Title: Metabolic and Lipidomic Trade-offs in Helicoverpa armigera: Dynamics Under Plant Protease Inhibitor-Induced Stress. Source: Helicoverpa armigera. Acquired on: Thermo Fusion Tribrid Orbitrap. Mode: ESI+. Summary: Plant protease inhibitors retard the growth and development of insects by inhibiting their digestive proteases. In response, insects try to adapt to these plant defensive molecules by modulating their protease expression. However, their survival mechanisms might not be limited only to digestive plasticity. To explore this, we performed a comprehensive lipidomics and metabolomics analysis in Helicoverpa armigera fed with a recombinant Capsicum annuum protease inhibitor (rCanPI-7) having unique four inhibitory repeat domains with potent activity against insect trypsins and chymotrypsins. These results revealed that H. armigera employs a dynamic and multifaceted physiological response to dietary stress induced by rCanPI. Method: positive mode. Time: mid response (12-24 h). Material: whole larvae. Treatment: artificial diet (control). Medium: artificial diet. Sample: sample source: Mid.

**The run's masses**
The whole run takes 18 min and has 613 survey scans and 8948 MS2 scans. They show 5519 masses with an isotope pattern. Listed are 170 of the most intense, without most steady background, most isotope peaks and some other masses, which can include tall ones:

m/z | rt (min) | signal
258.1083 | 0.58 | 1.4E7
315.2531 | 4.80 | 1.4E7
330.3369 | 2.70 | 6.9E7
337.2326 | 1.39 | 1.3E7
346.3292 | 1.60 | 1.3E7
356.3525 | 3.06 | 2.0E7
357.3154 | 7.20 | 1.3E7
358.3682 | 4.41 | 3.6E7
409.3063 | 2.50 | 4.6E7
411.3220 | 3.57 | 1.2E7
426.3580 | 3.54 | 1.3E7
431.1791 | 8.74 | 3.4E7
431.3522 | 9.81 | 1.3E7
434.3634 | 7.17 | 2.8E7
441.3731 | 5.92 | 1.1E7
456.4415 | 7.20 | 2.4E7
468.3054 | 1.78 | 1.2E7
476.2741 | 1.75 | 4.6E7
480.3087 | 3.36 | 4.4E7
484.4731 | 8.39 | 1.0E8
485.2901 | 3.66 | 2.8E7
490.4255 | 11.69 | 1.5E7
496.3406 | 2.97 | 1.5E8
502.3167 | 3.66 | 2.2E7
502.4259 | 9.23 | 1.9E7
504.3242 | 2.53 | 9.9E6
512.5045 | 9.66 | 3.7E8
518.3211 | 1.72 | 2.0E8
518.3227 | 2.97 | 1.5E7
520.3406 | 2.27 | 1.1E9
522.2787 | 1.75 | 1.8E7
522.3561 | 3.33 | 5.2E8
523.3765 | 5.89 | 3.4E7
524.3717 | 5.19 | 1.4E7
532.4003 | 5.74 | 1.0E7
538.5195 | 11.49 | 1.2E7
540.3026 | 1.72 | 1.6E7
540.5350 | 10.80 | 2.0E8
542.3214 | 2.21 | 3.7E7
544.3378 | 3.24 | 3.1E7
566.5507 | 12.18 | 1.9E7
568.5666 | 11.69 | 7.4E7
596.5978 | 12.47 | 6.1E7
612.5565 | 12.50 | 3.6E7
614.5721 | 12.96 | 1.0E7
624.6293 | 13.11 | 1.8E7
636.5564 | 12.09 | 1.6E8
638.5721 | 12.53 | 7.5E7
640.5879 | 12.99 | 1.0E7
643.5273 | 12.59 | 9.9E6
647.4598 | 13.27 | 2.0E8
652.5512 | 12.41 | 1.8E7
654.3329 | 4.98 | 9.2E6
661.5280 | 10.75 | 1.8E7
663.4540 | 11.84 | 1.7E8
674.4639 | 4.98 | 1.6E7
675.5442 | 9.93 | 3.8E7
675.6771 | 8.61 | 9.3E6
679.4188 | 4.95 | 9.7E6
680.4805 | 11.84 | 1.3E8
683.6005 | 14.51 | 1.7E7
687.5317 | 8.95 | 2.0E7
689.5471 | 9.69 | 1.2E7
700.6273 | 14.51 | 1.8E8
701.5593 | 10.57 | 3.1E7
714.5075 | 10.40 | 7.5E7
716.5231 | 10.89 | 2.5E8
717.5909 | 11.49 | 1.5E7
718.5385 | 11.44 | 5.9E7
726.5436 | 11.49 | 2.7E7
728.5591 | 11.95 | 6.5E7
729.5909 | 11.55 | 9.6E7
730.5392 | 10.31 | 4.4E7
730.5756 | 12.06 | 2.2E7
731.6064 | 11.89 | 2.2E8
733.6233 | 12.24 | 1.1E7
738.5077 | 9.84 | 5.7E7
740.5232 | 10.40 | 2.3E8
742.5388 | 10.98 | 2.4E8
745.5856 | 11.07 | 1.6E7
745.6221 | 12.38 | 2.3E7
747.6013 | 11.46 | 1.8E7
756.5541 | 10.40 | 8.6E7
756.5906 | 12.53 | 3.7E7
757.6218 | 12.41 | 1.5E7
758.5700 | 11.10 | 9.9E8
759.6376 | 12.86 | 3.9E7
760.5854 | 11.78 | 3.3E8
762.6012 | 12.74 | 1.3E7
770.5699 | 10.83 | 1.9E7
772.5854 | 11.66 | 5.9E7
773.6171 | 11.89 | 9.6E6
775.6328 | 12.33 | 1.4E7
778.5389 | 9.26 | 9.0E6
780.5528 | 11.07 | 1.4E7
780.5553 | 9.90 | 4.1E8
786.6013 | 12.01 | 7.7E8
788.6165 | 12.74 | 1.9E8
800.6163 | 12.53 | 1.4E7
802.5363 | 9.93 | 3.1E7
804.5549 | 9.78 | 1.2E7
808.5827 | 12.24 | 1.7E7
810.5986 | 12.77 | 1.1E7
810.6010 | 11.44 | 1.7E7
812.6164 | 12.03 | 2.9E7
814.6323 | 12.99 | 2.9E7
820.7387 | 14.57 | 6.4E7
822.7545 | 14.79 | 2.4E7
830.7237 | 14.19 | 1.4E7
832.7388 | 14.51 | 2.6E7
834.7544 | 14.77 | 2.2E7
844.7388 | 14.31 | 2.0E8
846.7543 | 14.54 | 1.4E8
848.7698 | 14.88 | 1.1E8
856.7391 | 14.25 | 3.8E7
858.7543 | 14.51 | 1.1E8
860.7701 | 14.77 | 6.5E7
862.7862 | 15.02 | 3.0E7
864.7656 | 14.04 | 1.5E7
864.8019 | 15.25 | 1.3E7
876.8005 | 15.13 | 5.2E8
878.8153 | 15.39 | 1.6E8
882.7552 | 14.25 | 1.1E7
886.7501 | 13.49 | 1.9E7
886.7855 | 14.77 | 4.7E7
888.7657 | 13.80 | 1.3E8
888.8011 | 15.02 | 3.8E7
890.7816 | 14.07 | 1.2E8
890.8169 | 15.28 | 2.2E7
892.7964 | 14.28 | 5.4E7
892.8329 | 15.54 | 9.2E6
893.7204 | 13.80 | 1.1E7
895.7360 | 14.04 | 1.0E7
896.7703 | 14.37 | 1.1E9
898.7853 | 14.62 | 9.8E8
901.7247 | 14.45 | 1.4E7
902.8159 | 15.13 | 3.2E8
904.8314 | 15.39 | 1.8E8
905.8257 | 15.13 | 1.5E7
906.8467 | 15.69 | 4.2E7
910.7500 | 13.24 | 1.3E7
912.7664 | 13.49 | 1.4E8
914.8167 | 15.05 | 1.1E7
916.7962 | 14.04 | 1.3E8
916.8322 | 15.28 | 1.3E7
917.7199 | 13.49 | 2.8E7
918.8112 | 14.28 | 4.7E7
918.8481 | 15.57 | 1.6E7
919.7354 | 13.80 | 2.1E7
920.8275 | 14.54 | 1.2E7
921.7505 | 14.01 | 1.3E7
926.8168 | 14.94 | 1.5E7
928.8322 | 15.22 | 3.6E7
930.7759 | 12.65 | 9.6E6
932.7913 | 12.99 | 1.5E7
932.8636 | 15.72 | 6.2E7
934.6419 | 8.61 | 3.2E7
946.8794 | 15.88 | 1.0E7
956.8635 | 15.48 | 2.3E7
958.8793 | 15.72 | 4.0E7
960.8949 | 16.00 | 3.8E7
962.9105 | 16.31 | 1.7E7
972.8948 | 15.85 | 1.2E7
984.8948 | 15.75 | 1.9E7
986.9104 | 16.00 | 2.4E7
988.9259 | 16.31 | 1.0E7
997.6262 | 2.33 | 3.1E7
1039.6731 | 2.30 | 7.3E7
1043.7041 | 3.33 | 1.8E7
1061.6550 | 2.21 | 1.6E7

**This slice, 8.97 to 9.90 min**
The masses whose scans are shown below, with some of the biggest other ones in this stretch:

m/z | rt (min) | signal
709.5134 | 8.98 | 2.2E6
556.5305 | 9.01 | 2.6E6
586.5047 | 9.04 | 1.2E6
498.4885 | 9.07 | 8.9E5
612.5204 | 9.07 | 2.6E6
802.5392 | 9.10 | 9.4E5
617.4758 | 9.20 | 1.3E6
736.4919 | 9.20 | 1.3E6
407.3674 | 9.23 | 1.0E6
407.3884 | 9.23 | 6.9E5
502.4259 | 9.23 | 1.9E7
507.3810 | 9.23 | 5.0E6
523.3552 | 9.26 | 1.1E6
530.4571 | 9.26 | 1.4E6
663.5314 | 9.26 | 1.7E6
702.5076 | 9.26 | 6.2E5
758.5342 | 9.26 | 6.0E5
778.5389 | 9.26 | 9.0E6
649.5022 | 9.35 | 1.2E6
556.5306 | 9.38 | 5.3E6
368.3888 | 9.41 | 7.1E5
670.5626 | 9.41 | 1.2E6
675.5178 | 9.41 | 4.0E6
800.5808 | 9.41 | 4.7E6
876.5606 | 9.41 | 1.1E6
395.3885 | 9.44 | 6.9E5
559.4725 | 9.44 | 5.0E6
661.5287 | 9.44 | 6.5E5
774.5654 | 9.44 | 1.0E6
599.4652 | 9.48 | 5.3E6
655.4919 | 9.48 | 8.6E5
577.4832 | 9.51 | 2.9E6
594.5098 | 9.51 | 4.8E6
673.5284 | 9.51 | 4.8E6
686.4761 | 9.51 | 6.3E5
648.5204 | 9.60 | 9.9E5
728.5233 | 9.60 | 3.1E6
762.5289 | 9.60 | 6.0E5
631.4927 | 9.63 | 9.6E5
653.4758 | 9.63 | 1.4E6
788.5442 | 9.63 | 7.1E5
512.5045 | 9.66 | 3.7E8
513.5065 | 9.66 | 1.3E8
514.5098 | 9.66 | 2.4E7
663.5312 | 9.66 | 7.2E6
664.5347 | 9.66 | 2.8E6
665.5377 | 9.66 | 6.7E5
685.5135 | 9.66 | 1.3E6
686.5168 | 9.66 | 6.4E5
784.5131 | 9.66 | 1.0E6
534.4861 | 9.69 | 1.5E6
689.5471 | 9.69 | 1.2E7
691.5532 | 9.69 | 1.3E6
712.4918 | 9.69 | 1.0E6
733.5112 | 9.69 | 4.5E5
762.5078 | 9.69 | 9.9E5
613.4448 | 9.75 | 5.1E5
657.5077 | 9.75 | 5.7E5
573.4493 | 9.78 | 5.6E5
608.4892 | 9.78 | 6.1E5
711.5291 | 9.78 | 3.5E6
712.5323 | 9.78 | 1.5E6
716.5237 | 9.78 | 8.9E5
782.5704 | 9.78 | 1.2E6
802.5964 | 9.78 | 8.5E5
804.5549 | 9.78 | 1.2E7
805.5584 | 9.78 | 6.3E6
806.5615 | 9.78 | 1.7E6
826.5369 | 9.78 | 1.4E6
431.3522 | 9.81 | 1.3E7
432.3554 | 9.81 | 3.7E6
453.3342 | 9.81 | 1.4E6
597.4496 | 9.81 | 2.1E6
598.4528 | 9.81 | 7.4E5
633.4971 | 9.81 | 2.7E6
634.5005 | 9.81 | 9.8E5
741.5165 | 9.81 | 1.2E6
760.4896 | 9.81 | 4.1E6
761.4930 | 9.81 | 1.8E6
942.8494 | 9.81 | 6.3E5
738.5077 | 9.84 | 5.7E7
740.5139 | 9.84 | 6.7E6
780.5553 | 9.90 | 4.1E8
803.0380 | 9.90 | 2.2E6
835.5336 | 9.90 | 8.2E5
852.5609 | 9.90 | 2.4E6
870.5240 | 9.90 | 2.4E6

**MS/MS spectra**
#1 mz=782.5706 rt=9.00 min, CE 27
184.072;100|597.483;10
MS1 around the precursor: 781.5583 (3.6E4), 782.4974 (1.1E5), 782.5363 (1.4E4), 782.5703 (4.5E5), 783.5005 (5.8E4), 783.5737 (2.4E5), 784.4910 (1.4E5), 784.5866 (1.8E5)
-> Likely formula C44H80NO8P ([M+H]+, ion C44H81NO8P+). Class: Glycerophospholipids.
Peak assignments: 184.072 C5H15NO4P+

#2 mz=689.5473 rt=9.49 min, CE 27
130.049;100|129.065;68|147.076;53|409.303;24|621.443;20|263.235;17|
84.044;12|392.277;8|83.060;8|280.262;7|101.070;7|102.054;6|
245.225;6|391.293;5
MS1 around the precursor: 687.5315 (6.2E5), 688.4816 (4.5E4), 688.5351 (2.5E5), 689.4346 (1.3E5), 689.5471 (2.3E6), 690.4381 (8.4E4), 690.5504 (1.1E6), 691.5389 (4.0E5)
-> Likely formula C41H72N2O6 ([M+H]+, ion C41H73N2O6+).
Peak assignments: 409.303 C23H41N2O4+; 392.277 C23H38NO4+; 391.293 C23H39N2O3+; 280.262 C18H34NO+; 263.235 C18H31O+; 245.225 C18H29+; 147.076 C5H11N2O3+; 130.049 C5H8NO3+; 129.065 C5H9N2O2+; 102.054 C4H8NO2+; 101.070 C4H9N2O+; 84.044 C4H6NO+; 83.060 C4H7N2+
Possible structures for C41H72N2O6 [M+H]+ (probability): CCCCCC=CCC=CCCCCCCCC(=O)OC(CC=CCCCCCCCC(=O)NC(CCC(N)=O)C(=O)O)CCCCCC (in silico) 9%; CCCCCC=CCC=CCCCCCCCC(=O)OC(C=CCCCCCCCC)CCCCCCC(=O)NC(CCC(N)=O)C(=O)O (in silico) 3%; other 88%

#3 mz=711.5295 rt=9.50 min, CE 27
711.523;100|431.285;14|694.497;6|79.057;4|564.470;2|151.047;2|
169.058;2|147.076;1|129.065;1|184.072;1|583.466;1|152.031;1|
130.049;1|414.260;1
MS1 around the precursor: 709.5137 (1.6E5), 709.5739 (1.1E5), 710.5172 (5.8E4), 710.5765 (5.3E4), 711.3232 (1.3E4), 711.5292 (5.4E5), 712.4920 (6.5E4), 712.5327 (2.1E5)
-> Likely formula C41H72N2O6 ([M+Na]+, ion C41H72N2NaO6+). Another ion of the same compound would help confirm this.
Peak assignments: 711.523 precursor; 694.497 C41H69NNaO6+ (NH3 lost); 564.470 C36H63NNaO2+; 431.285 C23H40N2NaO4+; 414.260 C23H37NNaO4+; 169.058 C5H10N2NaO3+; 152.031 C5H7NNaO3+; 151.047 C5H8N2NaO2+; 147.076 C5H11N2O3+; 130.049 C5H8NO3+; 129.065 C5H9N2O2+

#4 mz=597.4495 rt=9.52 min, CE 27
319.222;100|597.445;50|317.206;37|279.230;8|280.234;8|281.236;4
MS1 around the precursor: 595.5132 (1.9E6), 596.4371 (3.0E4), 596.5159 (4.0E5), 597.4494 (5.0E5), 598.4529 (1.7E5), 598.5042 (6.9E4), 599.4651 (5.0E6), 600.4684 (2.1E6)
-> Likely formula C36H62O5 ([M+Na]+, ion C36H62NaO5+). Another ion of the same compound would help confirm this.
Peak assignments: 597.445 precursor; 319.222 C18H32NaO3+; 317.206 C18H30NaO3+; 279.230 C18H31O2+

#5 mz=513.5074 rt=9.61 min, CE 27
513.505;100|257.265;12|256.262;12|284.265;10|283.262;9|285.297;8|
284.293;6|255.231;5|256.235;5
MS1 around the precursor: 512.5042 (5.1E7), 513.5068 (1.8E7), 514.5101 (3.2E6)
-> The ion is C32H66NO3+. What was isolated is the M+1 isotope of that ion.

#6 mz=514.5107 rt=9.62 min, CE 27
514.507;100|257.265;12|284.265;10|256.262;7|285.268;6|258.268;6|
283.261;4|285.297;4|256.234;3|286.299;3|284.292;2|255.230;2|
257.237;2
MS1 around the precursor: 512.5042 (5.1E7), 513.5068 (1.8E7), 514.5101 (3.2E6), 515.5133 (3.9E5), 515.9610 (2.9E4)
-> Ion formula probably C32H66NO3+. What was isolated is the M+2 isotope of that ion.

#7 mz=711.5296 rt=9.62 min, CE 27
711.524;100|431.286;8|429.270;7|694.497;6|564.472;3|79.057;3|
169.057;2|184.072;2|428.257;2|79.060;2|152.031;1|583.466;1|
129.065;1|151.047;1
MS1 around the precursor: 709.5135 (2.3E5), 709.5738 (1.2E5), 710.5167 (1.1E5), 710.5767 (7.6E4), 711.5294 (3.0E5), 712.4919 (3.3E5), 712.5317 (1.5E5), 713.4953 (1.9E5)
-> Likely formula C41H72N2O6 ([M+Na]+, ion C41H72N2NaO6+). Class: Carboxylic acids and derivatives.
Peak assignments: 711.524 precursor; 694.497 C41H69NNaO6+ (NH3 lost); 564.472 C36H63NNaO2+; 431.286 C23H40N2NaO4+; 429.270 C23H38N2NaO4+; 169.057 C5H10N2NaO3+; 152.031 C5H7NNaO3+; 151.047 C5H8N2NaO2+; 129.065 C5H9N2O2+
Possible structures for C41H72N2O6 [M+Na]+ (probability): CCCCCC=CCC=CC(CCCCCCC(=O)NC(CCC(N)=O)C(=O)O)OC(=O)CCCCCCCC=CCCCCCCCC (in silico) 18%; CCCCCCCCC=CCCCCCCCC(=O)OC(C)CCCC=CCC=CCCCCCCCC(=O)NC(CCC(N)=O)C(=O)O (in silico) 4%; other 78%

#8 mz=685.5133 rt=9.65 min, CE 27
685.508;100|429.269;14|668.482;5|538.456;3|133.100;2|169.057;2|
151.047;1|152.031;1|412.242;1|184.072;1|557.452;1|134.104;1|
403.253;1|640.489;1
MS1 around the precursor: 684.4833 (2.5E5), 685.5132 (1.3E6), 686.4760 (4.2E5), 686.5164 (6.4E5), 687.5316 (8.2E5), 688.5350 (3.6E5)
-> Likely formula C39H70N2O6 ([M+Na]+, ion C39H70N2NaO6+). Class: Carboxylic acids and derivatives.
Peak assignments: 685.508 precursor; 668.482 C39H67NNaO6+ (NH3 lost); 640.489 C38H67NNaO5+ (CH3NO lost); 538.456 C34H61NNaO2+; 429.269 C23H38N2NaO4+; 412.242 C23H35NNaO4+; 403.253 C21H36N2NaO4+; 184.072 C10H11NNaO+; 169.057 C5H10N2NaO3+; 152.031 C5H7NNaO3+; 151.047 C5H8N2NaO2+; 133.100 C10H13+
Possible structures for C39H70N2O6 [M+Na]+ (probability): CCCCCC=CCC=CC(CCCCCCC(=O)NC(CCC(N)=O)C(=O)O)OC(=O)CCCCCCCCCCCCCCC (in silico) 11%; other 89%

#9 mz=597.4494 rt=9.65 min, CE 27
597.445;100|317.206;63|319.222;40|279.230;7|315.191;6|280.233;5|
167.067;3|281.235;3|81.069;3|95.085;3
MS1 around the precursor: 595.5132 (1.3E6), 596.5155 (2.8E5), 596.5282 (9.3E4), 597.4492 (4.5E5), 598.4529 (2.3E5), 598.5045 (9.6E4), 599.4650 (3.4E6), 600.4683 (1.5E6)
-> Likely formula C36H62O5 ([M+Na]+, ion C36H62NaO5+). Another ion of the same compound would help confirm this.
Peak assignments: 597.445 precursor; 319.222 C18H32NaO3+; 317.206 C18H30NaO3+; 315.191 C18H28NaO3+; 279.230 C18H31O2+; 167.067 C7H12NaO3+; 95.085 C7H11+; 81.069 C6H9+

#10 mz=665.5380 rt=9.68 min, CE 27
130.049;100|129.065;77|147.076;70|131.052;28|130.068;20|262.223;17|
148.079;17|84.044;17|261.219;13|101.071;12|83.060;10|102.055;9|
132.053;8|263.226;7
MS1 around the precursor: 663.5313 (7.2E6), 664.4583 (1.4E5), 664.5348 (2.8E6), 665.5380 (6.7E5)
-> Ion formula probably C39H71N2O6+. What was isolated is the M+2 isotope of that ion.

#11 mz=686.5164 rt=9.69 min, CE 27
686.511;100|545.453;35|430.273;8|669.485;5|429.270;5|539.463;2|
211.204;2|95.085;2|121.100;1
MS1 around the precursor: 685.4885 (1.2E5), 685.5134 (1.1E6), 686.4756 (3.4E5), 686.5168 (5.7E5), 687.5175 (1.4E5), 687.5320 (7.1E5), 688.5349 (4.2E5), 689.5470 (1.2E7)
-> Likely formula C39H70N2O6 ([M+Na]+, ion C39H70N2NaO6+). What was isolated is the M+1 isotope of that ion.

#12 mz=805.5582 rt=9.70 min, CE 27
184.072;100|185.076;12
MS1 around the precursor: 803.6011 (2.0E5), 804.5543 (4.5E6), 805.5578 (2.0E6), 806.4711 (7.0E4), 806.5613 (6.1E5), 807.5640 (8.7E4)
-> [M+H]+ of PC 38:7, C46H78NO8P. What was isolated is the M+1 isotope of that ion.

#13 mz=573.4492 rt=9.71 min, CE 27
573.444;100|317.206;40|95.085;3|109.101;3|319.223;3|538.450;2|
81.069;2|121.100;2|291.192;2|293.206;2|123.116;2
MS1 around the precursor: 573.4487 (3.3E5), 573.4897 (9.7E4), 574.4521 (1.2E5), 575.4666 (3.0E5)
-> Ion formula probably C34H62NaO5+.
Peak assignments: 573.444 precursor; 319.223 C18H32NaO3+; 317.206 C18H30NaO3+; 293.206 C16H30NaO3+; 291.192 C16H28NaO3+; 123.116 C9H15+; 121.100 C9H13+; 109.101 C8H13+; 95.085 C7H11+; 81.069 C6H9+

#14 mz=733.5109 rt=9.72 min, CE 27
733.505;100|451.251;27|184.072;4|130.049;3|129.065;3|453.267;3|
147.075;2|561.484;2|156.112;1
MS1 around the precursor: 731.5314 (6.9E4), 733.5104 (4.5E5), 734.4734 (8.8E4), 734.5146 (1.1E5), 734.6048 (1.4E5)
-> This mass peaks at the same time as that of scan 2, and together they fit one molecule, C41H72N2O6, as [M+H]+ there and [M+2Na-H]+ here. Going by this scan only: By mass alone: 147.075 C5H11N2O3+, 130.049 C5H8NO3+, 129.065 C5H9N2O2+.

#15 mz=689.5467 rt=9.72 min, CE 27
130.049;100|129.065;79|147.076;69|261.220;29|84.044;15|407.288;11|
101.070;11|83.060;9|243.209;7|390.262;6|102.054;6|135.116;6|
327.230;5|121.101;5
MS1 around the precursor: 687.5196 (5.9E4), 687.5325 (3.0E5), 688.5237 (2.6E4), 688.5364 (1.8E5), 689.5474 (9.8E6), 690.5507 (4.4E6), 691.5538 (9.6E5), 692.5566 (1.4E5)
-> Likely formula C41H72N2O6 ([M+H]+, ion C41H73N2O6+). Class: Carboxylic acids and derivatives.
Peak assignments: 407.288 C23H39N2O4+; 390.262 C23H36NO4+; 327.230 C22H31O2+; 261.220 C18H29O+; 243.209 C18H27+; 147.076 C5H11N2O3+; 135.116 C10H15+; 130.049 C5H8NO3+; 129.065 C5H9N2O2+; 121.101 C9H13+; 102.054 C4H8NO2+; 101.070 C4H9N2O+; 84.044 C4H6NO+; 83.060 C4H7N2+
Possible structures for C41H72N2O6 [M+H]+ (probability): CCCCCCCCC=CCCCCCCCC(=O)OC(C)CCCC=CCC=CCCCCCCCC(=O)NC(CCC(N)=O)C(=O)O (in silico) 7%; CCCCCC=CCC=CC(CCCCCCC(=O)NC(CCC(N)=O)C(=O)O)OC(=O)CCCCCCCC=CCCCCCCCC (in silico) 5%; other 88%

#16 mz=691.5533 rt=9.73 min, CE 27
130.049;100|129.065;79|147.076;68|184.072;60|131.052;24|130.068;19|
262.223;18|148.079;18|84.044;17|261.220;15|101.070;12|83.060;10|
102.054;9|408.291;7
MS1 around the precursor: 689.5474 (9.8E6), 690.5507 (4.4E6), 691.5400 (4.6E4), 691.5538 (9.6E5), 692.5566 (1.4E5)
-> By mass alone: 147.076 C5H11N2O3+, 130.049 C5H8NO3+, 129.065 C5H9N2O2+, 102.054 C4H8NO2+, 101.070 C4H9N2O+, 84.044 C4H6NO+, 83.060 C4H7N2+.

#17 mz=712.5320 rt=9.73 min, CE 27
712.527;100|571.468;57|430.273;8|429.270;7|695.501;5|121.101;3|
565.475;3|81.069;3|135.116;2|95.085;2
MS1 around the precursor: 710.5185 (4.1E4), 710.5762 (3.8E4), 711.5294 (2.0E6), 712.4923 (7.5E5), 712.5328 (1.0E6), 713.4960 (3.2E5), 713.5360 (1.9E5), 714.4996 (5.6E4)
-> Likely formula C41H72N2O6 ([M+Na]+, ion C41H72N2NaO6+). What was isolated is the M+1 isotope of that ion.

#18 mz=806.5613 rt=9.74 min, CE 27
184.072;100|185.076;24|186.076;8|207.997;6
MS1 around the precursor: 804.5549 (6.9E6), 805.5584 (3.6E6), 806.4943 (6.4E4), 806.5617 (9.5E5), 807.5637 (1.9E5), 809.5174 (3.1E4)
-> Likely the lipid PC 38:7 (C46H78NO8P, [M+H]+). What was isolated is the M+2 isotope of that ion.

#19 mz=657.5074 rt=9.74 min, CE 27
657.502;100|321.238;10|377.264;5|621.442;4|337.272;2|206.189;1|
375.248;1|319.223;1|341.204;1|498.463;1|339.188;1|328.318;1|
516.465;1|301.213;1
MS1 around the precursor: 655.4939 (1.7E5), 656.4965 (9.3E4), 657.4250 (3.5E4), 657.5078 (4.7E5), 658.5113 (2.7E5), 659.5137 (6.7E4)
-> Likely formula C39H70O6 ([M+Na]+, ion C39H70NaO6+).
Peak assignments: 657.502 precursor; 377.264 C21H38NaO4+; 375.248 C21H36NaO4+; 337.272 C21H37O3+; 321.238 C18H34NaO3+; 319.223 C18H32NaO3+; 301.213 C18H30NaO2+

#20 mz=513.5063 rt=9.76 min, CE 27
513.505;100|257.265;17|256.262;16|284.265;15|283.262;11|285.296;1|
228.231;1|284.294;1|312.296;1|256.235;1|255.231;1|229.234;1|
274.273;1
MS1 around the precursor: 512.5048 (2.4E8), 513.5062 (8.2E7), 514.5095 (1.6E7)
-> The ion is C32H66NO3+. What was isolated is the M+1 isotope of that ion.

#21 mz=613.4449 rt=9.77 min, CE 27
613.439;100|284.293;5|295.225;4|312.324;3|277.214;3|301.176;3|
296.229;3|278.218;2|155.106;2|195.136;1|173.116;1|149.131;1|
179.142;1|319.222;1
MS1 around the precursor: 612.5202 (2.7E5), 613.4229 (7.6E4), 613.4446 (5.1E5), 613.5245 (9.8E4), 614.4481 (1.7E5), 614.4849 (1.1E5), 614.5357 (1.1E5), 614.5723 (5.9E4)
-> The ion is C36H62NaO6+. Another ion of the same compound would help confirm this.
Peak assignments: 613.439 precursor; 319.222 C18H32NaO3+; 301.176 C17H26NaO3+; 295.225 C18H31O3+; 277.214 C18H29O2+; 195.136 C12H19O2+; 179.142 C12H19O+; 173.116 C9H17O3+; 155.106 C9H15O2+; 149.131 C11H17+

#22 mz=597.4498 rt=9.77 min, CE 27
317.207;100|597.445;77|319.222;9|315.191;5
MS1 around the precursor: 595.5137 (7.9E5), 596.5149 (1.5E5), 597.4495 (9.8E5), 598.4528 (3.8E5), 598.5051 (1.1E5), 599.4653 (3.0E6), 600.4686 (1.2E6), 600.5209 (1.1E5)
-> Ion formula probably C36H62NaO5+. Another ion of the same compound would help confirm this.
Peak assignments: 597.445 precursor; 319.222 C18H32NaO3+; 317.207 C18H30NaO3+; 315.191 C18H28NaO3+

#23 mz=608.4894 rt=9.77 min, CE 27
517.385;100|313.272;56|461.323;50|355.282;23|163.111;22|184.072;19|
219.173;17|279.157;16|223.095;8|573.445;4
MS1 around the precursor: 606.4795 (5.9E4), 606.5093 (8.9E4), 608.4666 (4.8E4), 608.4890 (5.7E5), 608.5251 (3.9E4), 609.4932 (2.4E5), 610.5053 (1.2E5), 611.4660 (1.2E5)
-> The ion is C36H66NO6+. Class: Glycerolipids.
Peak assignments: 355.282 C21H39O4+; 313.272 C19H37O3+; 279.157 C16H23O4+; 223.095 C12H15O4+; 219.173 C15H23O+; 163.111 C11H15O+

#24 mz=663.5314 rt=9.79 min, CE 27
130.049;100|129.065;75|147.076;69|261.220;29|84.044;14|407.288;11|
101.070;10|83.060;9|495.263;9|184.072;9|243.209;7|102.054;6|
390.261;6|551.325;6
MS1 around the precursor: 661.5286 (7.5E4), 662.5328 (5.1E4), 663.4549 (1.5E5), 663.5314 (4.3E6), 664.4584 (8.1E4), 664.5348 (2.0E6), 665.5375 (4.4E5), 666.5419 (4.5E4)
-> Elutes with scan 8, and the two masses fit one molecule, C39H70N2O6, as [M+Na]+ there and [M+H]+ here. So this ion is probably C39H71N2O6+.
Peak assignments: 407.288 C23H39N2O4+; 390.261 C23H36NO4+; 261.220 C18H29O+; 243.209 C18H27+; 147.076 C5H11N2O3+; 130.049 C5H8NO3+; 129.065 C5H9N2O2+; 102.054 C4H8NO2+; 101.070 C4H9N2O+; 84.044 C4H6NO+; 83.060 C4H7N2+
Possible structures for C39H70N2O6 [M+H]+ (probability): CCCCCC=CCC=CC(CCCCCCC(=O)NC(CCC(N)=O)C(=O)O)OC(=O)CCCCCCCCCCCCCCC (in silico) 19%; other 81%

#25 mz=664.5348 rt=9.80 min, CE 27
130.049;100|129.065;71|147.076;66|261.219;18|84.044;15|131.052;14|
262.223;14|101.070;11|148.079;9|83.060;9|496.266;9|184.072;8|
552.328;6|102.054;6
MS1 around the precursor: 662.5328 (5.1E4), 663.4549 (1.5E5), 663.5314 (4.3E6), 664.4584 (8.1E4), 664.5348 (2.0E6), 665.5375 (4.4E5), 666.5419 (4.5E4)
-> Likely formula C39H70N2O6 ([M+H]+, ion C39H71N2O6+). Class: Carboxylic acids and derivatives. What was isolated is the M+1 isotope of that ion.

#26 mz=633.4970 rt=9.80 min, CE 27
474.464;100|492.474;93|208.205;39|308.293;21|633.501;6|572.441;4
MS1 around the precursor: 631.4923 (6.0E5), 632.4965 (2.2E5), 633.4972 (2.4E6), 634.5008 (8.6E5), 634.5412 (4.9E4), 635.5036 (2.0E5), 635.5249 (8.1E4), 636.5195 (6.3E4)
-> Likely the lipid PE-Cer 32:1;O2 (C34H69N2O6P, [M+H]+).
Peak assignments: 572.441 C32H63NO5P+ (C2H7NO lost); 492.474 C32H62NO2+; 474.464 C32H60NO+; 308.293 C20H38NO+; 208.205 C14H26N+

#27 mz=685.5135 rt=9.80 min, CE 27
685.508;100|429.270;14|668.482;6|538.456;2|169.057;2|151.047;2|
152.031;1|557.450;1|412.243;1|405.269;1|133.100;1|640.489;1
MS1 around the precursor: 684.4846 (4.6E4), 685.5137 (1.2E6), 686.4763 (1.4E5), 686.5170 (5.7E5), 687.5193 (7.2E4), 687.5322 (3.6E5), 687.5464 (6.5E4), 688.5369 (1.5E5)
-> Likely formula C39H70N2O6 ([M+Na]+, ion C39H70N2NaO6+). Class: Carboxylic acids and derivatives.
Peak assignments: 685.508 precursor; 668.482 C39H67NNaO6+ (NH3 lost); 640.489 C38H67NNaO5+ (CH3NO lost); 538.456 C34H61NNaO2+; 429.270 C23H38N2NaO4+; 412.243 C23H35NNaO4+; 405.269 C21H38N2NaO4+; 169.057 C5H10N2NaO3+; 152.031 C5H7NNaO3+; 151.047 C5H8N2NaO2+; 133.100 C10H13+
Possible structures for C39H70N2O6 [M+Na]+ (probability): CCCCCC=CCC=CC(CCCCCCC(=O)NC(CCC(N)=O)C(=O)O)OC(=O)CCCCCCCCCCCCCCC (in silico) 11%; other 89%

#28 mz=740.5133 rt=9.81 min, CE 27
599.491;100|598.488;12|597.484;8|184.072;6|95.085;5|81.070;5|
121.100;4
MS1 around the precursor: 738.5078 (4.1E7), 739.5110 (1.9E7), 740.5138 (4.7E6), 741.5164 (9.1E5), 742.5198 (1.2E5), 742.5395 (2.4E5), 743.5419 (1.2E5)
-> Ion formula probably C41H73NO8P+. Class: Glycerophospholipids. What was isolated is the M+2 isotope of that ion.

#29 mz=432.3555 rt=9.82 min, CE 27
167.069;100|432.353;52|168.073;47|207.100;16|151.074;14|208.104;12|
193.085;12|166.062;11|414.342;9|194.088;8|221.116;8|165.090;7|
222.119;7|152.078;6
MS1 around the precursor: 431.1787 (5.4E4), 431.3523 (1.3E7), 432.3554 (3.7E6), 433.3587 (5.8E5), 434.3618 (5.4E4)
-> Likely formula C28H46O3 ([M+H]+, ion C28H47O3+). What was isolated is the M+1 isotope of that ion.

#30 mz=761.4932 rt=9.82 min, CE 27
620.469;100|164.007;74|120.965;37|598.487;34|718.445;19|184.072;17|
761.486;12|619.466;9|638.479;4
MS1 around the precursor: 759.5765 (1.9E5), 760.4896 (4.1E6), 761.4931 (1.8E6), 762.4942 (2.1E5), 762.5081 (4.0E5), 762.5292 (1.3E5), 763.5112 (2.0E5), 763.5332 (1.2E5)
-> The ion is C41H72NNaO8P+. What was isolated is the M+1 isotope of that ion.

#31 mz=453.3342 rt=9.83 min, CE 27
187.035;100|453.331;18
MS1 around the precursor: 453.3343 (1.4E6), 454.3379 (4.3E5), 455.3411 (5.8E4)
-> Likely formula C28H46O3 ([M+Na]+, ion C28H46NaO3+). Another ion of the same compound would help confirm this.
Peak assignments: 453.331 precursor; 187.035 C9H8NaO3+

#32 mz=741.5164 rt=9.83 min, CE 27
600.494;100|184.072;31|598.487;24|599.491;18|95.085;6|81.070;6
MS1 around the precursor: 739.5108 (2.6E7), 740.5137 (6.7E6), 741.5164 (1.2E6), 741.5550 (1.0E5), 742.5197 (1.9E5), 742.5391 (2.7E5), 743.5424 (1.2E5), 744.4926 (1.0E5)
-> Ion formula probably C38H75N2NaO8P+. Another ion of the same compound would help confirm this.
Peak assignments: 600.494 C36H67NNaO4+; 95.085 C7H11+; 81.070 C6H9+

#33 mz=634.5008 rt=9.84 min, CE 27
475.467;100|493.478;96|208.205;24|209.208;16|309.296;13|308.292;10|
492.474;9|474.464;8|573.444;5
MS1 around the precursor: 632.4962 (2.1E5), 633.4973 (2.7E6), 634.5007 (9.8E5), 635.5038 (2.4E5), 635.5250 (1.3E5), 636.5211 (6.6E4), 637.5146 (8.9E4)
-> The ion is C34H70N2O6P+. What was isolated is the M+1 isotope of that ion.

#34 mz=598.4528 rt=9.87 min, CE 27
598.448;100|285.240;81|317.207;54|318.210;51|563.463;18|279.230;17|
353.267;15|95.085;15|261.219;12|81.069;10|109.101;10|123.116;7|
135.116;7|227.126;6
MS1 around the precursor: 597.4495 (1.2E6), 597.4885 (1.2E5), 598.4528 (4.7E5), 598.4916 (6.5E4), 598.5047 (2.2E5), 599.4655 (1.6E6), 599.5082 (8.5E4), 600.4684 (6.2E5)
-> By mass alone: 135.116 C10H15+, 123.116 C9H15+, 109.101 C8H13+, 95.085 C7H11+, 81.069 C6H9+.

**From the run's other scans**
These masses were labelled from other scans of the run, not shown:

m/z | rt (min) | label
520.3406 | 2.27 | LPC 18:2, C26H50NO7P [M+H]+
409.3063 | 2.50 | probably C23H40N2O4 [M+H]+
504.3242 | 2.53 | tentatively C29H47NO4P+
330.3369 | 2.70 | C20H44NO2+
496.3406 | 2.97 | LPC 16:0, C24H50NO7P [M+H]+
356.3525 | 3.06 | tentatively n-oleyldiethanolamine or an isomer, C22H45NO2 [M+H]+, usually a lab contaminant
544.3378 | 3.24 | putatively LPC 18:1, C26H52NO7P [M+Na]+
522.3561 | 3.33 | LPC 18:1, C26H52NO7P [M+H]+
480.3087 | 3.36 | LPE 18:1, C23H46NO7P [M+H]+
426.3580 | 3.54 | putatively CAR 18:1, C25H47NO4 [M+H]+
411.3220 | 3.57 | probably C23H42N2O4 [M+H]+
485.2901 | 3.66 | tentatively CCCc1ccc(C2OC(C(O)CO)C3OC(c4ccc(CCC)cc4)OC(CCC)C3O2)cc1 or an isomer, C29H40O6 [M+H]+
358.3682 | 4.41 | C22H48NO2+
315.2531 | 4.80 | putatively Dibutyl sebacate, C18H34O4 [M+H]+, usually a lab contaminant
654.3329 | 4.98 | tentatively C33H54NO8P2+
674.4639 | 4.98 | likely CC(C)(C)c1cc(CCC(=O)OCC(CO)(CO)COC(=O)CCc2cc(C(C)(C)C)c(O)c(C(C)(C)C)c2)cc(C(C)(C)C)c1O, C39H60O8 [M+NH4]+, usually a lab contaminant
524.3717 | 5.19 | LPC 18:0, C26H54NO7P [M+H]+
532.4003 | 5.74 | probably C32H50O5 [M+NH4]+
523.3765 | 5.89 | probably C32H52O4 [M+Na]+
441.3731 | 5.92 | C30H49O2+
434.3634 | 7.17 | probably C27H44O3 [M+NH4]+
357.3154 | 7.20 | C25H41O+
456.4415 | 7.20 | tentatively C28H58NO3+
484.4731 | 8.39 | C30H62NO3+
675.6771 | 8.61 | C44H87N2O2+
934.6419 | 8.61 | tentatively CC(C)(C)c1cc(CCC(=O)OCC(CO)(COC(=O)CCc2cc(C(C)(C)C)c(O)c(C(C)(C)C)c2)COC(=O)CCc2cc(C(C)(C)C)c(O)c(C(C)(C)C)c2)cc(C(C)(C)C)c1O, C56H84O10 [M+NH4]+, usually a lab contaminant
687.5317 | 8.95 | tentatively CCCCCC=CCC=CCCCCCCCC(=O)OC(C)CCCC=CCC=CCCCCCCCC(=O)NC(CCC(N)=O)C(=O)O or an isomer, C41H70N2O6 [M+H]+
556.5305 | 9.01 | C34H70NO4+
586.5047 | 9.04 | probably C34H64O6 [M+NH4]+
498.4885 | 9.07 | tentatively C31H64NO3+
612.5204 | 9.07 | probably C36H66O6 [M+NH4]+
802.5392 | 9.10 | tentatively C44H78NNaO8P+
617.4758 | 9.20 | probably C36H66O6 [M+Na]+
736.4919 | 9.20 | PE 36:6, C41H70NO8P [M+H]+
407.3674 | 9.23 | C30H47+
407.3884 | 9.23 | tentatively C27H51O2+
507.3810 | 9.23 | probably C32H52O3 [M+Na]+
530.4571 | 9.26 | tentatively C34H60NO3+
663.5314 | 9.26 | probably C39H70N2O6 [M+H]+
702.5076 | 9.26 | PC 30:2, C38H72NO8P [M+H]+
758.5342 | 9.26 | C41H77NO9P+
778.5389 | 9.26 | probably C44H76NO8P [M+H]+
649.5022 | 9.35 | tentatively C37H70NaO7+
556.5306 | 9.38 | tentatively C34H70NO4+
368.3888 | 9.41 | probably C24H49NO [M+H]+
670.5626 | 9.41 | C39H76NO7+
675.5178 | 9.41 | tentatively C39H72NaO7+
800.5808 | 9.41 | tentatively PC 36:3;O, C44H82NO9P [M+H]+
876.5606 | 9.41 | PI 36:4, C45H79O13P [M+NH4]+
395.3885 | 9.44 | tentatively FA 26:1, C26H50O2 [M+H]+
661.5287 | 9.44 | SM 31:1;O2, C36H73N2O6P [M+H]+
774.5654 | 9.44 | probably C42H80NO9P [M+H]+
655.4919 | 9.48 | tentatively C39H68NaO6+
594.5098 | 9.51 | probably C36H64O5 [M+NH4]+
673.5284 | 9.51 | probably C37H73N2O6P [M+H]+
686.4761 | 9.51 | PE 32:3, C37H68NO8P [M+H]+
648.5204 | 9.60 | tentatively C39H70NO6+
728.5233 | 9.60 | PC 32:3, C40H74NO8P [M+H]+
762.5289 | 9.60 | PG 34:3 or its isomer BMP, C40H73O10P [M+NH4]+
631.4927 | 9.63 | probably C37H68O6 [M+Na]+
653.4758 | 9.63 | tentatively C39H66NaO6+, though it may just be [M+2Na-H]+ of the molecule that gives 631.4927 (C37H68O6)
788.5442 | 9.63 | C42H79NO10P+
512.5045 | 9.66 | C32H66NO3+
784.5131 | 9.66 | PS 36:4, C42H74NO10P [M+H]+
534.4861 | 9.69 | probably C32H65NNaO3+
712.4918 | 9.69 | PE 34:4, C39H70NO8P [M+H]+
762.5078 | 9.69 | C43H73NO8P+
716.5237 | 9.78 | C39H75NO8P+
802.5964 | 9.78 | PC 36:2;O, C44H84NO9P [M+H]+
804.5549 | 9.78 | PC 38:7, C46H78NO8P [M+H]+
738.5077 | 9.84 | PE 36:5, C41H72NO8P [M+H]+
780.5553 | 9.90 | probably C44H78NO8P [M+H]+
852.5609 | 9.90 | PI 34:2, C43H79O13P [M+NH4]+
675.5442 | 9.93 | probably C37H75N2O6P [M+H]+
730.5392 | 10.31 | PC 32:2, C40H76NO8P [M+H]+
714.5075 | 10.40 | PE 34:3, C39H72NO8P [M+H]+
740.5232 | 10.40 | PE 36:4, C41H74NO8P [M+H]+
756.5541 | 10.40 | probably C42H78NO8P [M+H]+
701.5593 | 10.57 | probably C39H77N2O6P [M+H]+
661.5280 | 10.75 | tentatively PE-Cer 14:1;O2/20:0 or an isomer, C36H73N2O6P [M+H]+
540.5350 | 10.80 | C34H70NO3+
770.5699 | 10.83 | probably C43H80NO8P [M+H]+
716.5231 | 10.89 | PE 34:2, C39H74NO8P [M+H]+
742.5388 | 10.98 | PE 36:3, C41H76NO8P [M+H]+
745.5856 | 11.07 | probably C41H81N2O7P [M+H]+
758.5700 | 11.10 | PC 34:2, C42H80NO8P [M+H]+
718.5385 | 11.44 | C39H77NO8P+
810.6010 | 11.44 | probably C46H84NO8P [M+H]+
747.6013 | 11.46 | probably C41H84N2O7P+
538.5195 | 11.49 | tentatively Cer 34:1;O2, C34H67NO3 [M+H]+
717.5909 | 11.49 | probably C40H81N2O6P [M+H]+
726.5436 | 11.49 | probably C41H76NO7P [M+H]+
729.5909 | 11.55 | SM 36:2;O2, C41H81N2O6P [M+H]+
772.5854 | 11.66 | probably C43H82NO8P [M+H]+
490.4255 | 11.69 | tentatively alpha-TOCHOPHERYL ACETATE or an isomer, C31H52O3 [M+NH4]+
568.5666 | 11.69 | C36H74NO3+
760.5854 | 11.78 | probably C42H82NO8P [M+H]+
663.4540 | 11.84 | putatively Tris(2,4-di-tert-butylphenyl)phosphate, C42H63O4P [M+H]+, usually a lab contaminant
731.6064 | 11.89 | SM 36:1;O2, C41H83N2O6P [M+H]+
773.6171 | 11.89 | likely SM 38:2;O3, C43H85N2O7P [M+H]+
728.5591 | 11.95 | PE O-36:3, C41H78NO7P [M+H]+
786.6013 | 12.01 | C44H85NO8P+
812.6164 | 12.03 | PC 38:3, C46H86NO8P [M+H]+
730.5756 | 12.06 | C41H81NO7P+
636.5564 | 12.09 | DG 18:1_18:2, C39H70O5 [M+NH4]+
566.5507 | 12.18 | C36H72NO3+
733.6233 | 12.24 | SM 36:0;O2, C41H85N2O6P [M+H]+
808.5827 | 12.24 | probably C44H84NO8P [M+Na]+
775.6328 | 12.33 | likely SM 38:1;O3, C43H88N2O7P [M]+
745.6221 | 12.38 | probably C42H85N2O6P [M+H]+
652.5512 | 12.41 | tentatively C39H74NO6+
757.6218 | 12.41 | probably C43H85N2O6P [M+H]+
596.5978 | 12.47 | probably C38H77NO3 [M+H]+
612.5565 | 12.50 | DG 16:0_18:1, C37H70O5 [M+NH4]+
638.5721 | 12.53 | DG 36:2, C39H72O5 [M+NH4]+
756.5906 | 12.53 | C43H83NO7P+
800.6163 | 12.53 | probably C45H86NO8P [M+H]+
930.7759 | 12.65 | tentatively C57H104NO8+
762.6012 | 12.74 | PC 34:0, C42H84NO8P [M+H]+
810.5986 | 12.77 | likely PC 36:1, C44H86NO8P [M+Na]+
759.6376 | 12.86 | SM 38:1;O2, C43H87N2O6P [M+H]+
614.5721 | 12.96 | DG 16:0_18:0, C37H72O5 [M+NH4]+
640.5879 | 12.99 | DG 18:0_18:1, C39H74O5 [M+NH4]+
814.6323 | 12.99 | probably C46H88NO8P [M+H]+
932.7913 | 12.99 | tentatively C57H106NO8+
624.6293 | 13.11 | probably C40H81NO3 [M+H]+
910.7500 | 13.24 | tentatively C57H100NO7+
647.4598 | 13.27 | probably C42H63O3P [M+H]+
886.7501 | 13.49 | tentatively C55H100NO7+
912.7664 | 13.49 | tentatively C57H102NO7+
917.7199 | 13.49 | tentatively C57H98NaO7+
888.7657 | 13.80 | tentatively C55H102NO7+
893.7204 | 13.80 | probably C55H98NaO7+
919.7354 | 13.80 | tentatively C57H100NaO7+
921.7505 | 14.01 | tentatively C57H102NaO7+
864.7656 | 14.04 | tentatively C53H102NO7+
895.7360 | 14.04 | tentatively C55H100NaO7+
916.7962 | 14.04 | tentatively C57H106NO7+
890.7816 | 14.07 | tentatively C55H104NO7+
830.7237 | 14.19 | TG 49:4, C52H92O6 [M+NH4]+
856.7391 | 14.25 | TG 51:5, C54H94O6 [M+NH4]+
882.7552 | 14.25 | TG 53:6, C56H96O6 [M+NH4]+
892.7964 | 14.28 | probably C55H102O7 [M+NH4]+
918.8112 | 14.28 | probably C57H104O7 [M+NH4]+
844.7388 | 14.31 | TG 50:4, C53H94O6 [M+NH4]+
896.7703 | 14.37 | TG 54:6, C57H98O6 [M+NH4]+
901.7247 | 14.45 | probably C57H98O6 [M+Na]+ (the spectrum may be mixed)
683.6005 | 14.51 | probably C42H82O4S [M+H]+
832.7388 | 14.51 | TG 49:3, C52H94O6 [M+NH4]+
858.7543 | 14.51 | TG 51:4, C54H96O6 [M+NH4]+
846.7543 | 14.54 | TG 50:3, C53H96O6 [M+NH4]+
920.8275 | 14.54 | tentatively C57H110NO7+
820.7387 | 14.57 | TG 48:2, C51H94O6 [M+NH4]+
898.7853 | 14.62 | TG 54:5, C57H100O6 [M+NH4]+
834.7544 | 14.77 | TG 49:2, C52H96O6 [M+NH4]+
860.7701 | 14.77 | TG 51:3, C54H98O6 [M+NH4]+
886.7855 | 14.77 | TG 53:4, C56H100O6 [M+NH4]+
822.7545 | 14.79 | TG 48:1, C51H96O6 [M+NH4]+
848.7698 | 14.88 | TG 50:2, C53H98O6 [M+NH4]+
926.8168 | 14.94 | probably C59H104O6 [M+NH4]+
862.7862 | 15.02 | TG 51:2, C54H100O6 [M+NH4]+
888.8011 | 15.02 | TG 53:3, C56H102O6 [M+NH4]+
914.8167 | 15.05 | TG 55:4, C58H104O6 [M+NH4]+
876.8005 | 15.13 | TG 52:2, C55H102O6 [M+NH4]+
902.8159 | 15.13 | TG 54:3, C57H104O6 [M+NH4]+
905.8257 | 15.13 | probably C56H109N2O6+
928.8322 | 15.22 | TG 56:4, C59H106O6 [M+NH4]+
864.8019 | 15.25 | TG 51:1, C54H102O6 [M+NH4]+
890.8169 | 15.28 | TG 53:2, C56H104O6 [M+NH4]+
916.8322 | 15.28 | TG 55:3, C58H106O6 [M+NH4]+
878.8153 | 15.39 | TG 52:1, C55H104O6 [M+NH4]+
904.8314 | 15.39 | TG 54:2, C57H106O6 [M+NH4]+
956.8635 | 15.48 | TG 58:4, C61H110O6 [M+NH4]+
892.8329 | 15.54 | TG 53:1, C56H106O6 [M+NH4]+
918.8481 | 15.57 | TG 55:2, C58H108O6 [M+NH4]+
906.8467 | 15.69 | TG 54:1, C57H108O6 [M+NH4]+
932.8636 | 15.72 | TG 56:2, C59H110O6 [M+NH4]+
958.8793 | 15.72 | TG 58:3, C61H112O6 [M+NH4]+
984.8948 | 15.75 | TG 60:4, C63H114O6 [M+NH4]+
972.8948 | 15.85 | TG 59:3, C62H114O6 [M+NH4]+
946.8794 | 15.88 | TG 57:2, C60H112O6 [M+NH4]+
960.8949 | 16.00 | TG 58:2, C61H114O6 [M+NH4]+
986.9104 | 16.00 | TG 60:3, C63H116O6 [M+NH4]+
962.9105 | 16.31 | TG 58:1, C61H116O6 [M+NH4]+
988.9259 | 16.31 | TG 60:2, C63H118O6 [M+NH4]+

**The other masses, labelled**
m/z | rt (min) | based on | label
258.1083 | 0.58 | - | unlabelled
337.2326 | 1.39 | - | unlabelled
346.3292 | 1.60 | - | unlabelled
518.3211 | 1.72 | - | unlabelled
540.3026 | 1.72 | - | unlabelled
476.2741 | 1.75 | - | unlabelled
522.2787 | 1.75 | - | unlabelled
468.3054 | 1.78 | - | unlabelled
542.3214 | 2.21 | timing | probably [M+Na]+ of the molecule that gives 520.3406 (LPC 18:2)
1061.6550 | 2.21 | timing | probably [2M+Na]+ of the molecule that gives 520.3406 (LPC 18:2)
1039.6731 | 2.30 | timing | probably [2M+H]+ of the molecule that gives 520.3406 (LPC 18:2)
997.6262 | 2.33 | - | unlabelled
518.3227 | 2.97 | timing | probably [M+Na]+ of the molecule that gives 496.3406 (LPC 16:0)
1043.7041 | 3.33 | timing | probably [2M+H]+ of the molecule that gives 522.3561 (LPC 18:1)
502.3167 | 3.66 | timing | probably [M+NH4]+ of the molecule that gives 485.2901 (C29H40O6)
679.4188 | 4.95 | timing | probably [M+Na]+ of the molecule that gives 674.4639 (C39H60O8), usually a lab contaminant
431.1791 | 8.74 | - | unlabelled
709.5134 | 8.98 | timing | probably [M+Na]+ of the molecule that gives 687.5317 (C41H70N2O6)
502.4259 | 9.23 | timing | probably [M+NH4]+ of the molecule that gives 507.3810 (C32H52O3)
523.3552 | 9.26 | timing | probably [M+K]+ of the molecule that gives 507.3810 (C32H52O3)
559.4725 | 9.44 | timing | probably [M+H-H2O]+ of the molecule that gives 594.5098 (C36H64O5)
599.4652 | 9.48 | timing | probably [M+Na]+ of the molecule that gives 594.5098 (C36H64O5)
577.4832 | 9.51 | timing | probably [M+H]+ of the molecule that gives 594.5098 (C36H64O5)
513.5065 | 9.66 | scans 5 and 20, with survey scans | probably an isotope peak of 512.5045
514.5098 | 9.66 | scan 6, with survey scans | probably an isotope peak of 512.5045
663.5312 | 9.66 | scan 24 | probably C39H70N2O6 [M+H]+
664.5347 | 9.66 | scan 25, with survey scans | probably an isotope peak of 663.5312
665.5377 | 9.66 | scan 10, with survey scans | probably an isotope peak of 663.5312
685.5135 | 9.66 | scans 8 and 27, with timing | probably [M+Na]+ of the molecule that gives 663.5312 (C39H70N2O6)
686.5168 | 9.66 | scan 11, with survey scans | probably an isotope peak of 685.5135
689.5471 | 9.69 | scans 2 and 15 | probably C41H72N2O6 [M+H]+
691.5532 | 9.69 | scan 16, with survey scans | probably an isotope peak of 689.5471
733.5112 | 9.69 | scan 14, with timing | probably [M+2Na-H]+ of the molecule that gives 689.5471 (C41H72N2O6)
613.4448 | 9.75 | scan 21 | probably C36H62NaO6+
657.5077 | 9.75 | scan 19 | probably C39H70O6 [M+Na]+
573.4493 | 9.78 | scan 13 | tentatively C34H62NaO5+
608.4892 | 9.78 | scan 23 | C36H66NO6+
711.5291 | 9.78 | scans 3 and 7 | probably C41H72N2O6 [M+Na]+
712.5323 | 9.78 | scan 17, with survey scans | probably an isotope peak of 711.5291
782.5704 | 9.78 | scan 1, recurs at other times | probably C44H80NO8P [M+H]+ (perhaps background, or a peak's tail)
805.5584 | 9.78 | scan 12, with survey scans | probably an isotope peak of 804.5549
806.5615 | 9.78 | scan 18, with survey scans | probably an isotope peak of 804.5549
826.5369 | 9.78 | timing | probably [M+Na]+ of the molecule that gives 804.5549 (PC 38:7)
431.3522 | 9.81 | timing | probably [M+H]+ of the molecule that gives 453.3342 (C28H46O3)
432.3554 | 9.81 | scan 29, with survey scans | probably an isotope peak of 431.3522
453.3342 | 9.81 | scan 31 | probably C28H46O3 [M+Na]+
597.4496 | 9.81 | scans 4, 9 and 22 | probably C36H62O5 [M+Na]+
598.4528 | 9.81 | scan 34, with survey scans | probably an isotope peak of 597.4496
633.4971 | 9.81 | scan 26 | likely PE-Cer 32:1;O2, C34H69N2O6P [M+H]+
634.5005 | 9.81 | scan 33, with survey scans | probably an isotope peak of 633.4971
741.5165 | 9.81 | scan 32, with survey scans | probably an isotope peak of 738.5077, and not the ion that its scan alone suggests
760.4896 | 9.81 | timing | probably [M+Na]+ of the molecule that gives 738.5077 (PE 36:5)
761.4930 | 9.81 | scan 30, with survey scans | probably an isotope peak of 760.4896
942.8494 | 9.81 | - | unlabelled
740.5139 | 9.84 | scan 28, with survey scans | probably an isotope peak of 738.5077
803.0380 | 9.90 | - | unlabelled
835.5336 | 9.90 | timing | probably [M+H]+ of the molecule that gives 852.5609 (PI 34:2)
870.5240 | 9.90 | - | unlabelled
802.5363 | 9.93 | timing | probably [M+Na]+ of the molecule that gives 780.5553 (C44H78NO8P)
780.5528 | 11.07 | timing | probably [M+Na]+ of the molecule that gives 758.5700 (PC 34:2)
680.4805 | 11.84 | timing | probably [M+NH4]+ of the molecule that gives 663.4540 (putatively Tris(2,4-di-tert-butylphenyl)phosphate), usually a lab contaminant
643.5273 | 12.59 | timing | probably [M+Na]+ of the molecule that gives 638.5721 (DG 36:2)
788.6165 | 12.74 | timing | probably [M+H]+ of the molecule that gives 810.5986 (likely PC 36:1)
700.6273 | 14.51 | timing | probably [M+NH4]+ of the molecule that gives 683.6005 (C42H82O4S)

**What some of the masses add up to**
- At 2.27 min, 4 masses probably come from one molecule, LPC 18:2 (C26H50NO7P): 520.3406 [M+H]+, 542.3214 [M+Na]+, 1039.6731 [2M+H]+ and 1061.6550 [2M+Na]+.
- At 2.97 min, 2 masses probably come from one molecule, LPC 16:0 (C24H50NO7P): 496.3406 [M+H]+ and 518.3227 [M+Na]+.
- At 3.33 min, 2 masses probably come from one molecule, LPC 18:1 (C26H52NO7P): 522.3561 [M+H]+ and 1043.7041 [2M+H]+.
- At 3.66 min, 2 masses probably come from one molecule, tentatively CCCc1ccc(C2OC(C(O)CO)C3OC(c4ccc(CCC)cc4)OC(CCC)C3O2)cc1 or an isomer (C29H40O6): 485.2901 [M+H]+ and 502.3167 [M+NH4]+.
- At 4.98 min, 2 masses probably come from one molecule, likely CC(C)(C)c1cc(CCC(=O)OCC(CO)(CO)COC(=O)CCc2cc(C(C)(C)C)c(O)c(C(C)(C)C)c2)cc(C(C)(C)C)c1O (C39H60O8), usually a lab contaminant: 674.4639 [M+NH4]+ and 679.4188 [M+Na]+.
- At 8.95 min, 2 masses probably come from one molecule, tentatively CCCCCC=CCC=CCCCCCCCC(=O)OC(C)CCCC=CCC=CCCCCCCCC(=O)NC(CCC(N)=O)C(=O)O or an isomer (C41H70N2O6): 687.5317 [M+H]+ and 709.5134 [M+Na]+.
- At 9.23 min, 3 masses probably come from one molecule, C32H52O3: 507.3810 [M+Na]+, 502.4259 [M+NH4]+ and 523.3552 [M+K]+.
- At 9.51 min, 4 masses probably come from one molecule, C36H64O5: 594.5098 [M+NH4]+, 577.4832 [M+H]+, 599.4652 [M+Na]+ and 559.4725 [M+H-H2O]+.
- At 9.66 min, 2 masses probably come from one molecule, C39H70N2O6: 663.5312 [M+H]+ and 685.5135 [M+Na]+.
- At 9.69 min, 2 masses probably come from one molecule, C41H72N2O6: 689.5471 [M+H]+ and 733.5112 [M+2Na-H]+.
- At 9.78 min, 2 masses probably come from one molecule, PC 38:7 (C46H78NO8P): 804.5549 [M+H]+ and 826.5369 [M+Na]+.
- At 9.81 min, 2 masses probably come from one molecule, C28H46O3: 453.3342 [M+Na]+ and 431.3522 [M+H]+.
- At 9.84 min, 2 masses probably come from one molecule, PE 36:5 (C41H72NO8P): 738.5077 [M+H]+ and 760.4896 [M+Na]+.
- At 9.90 min, 2 masses probably come from one molecule, PI 34:2 (C43H79O13P): 852.5609 [M+NH4]+ and 835.5336 [M+H]+.
- At 9.90 min, 2 masses probably come from one molecule, C44H78NO8P: 780.5553 [M+H]+ and 802.5363 [M+Na]+.
- At 11.10 min, 2 masses probably come from one molecule, PC 34:2 (C42H80NO8P): 758.5700 [M+H]+ and 780.5528 [M+Na]+.
- At 11.84 min, 2 masses probably come from one molecule, putatively Tris(2,4-di-tert-butylphenyl)phosphate (C42H63O4P), usually a lab contaminant: 663.4540 [M+H]+ and 680.4805 [M+NH4]+.
- At 12.53 min, 2 masses probably come from one molecule, DG 36:2 (C39H72O5): 638.5721 [M+NH4]+ and 643.5273 [M+Na]+.
- At 12.77 min, 2 masses probably come from one molecule, likely PC 36:1 (C44H86NO8P): 810.5986 [M+Na]+ and 788.6165 [M+H]+.
- At 14.51 min, 2 masses probably come from one molecule, C42H82O4S: 683.6005 [M+H]+ and 700.6273 [M+NH4]+.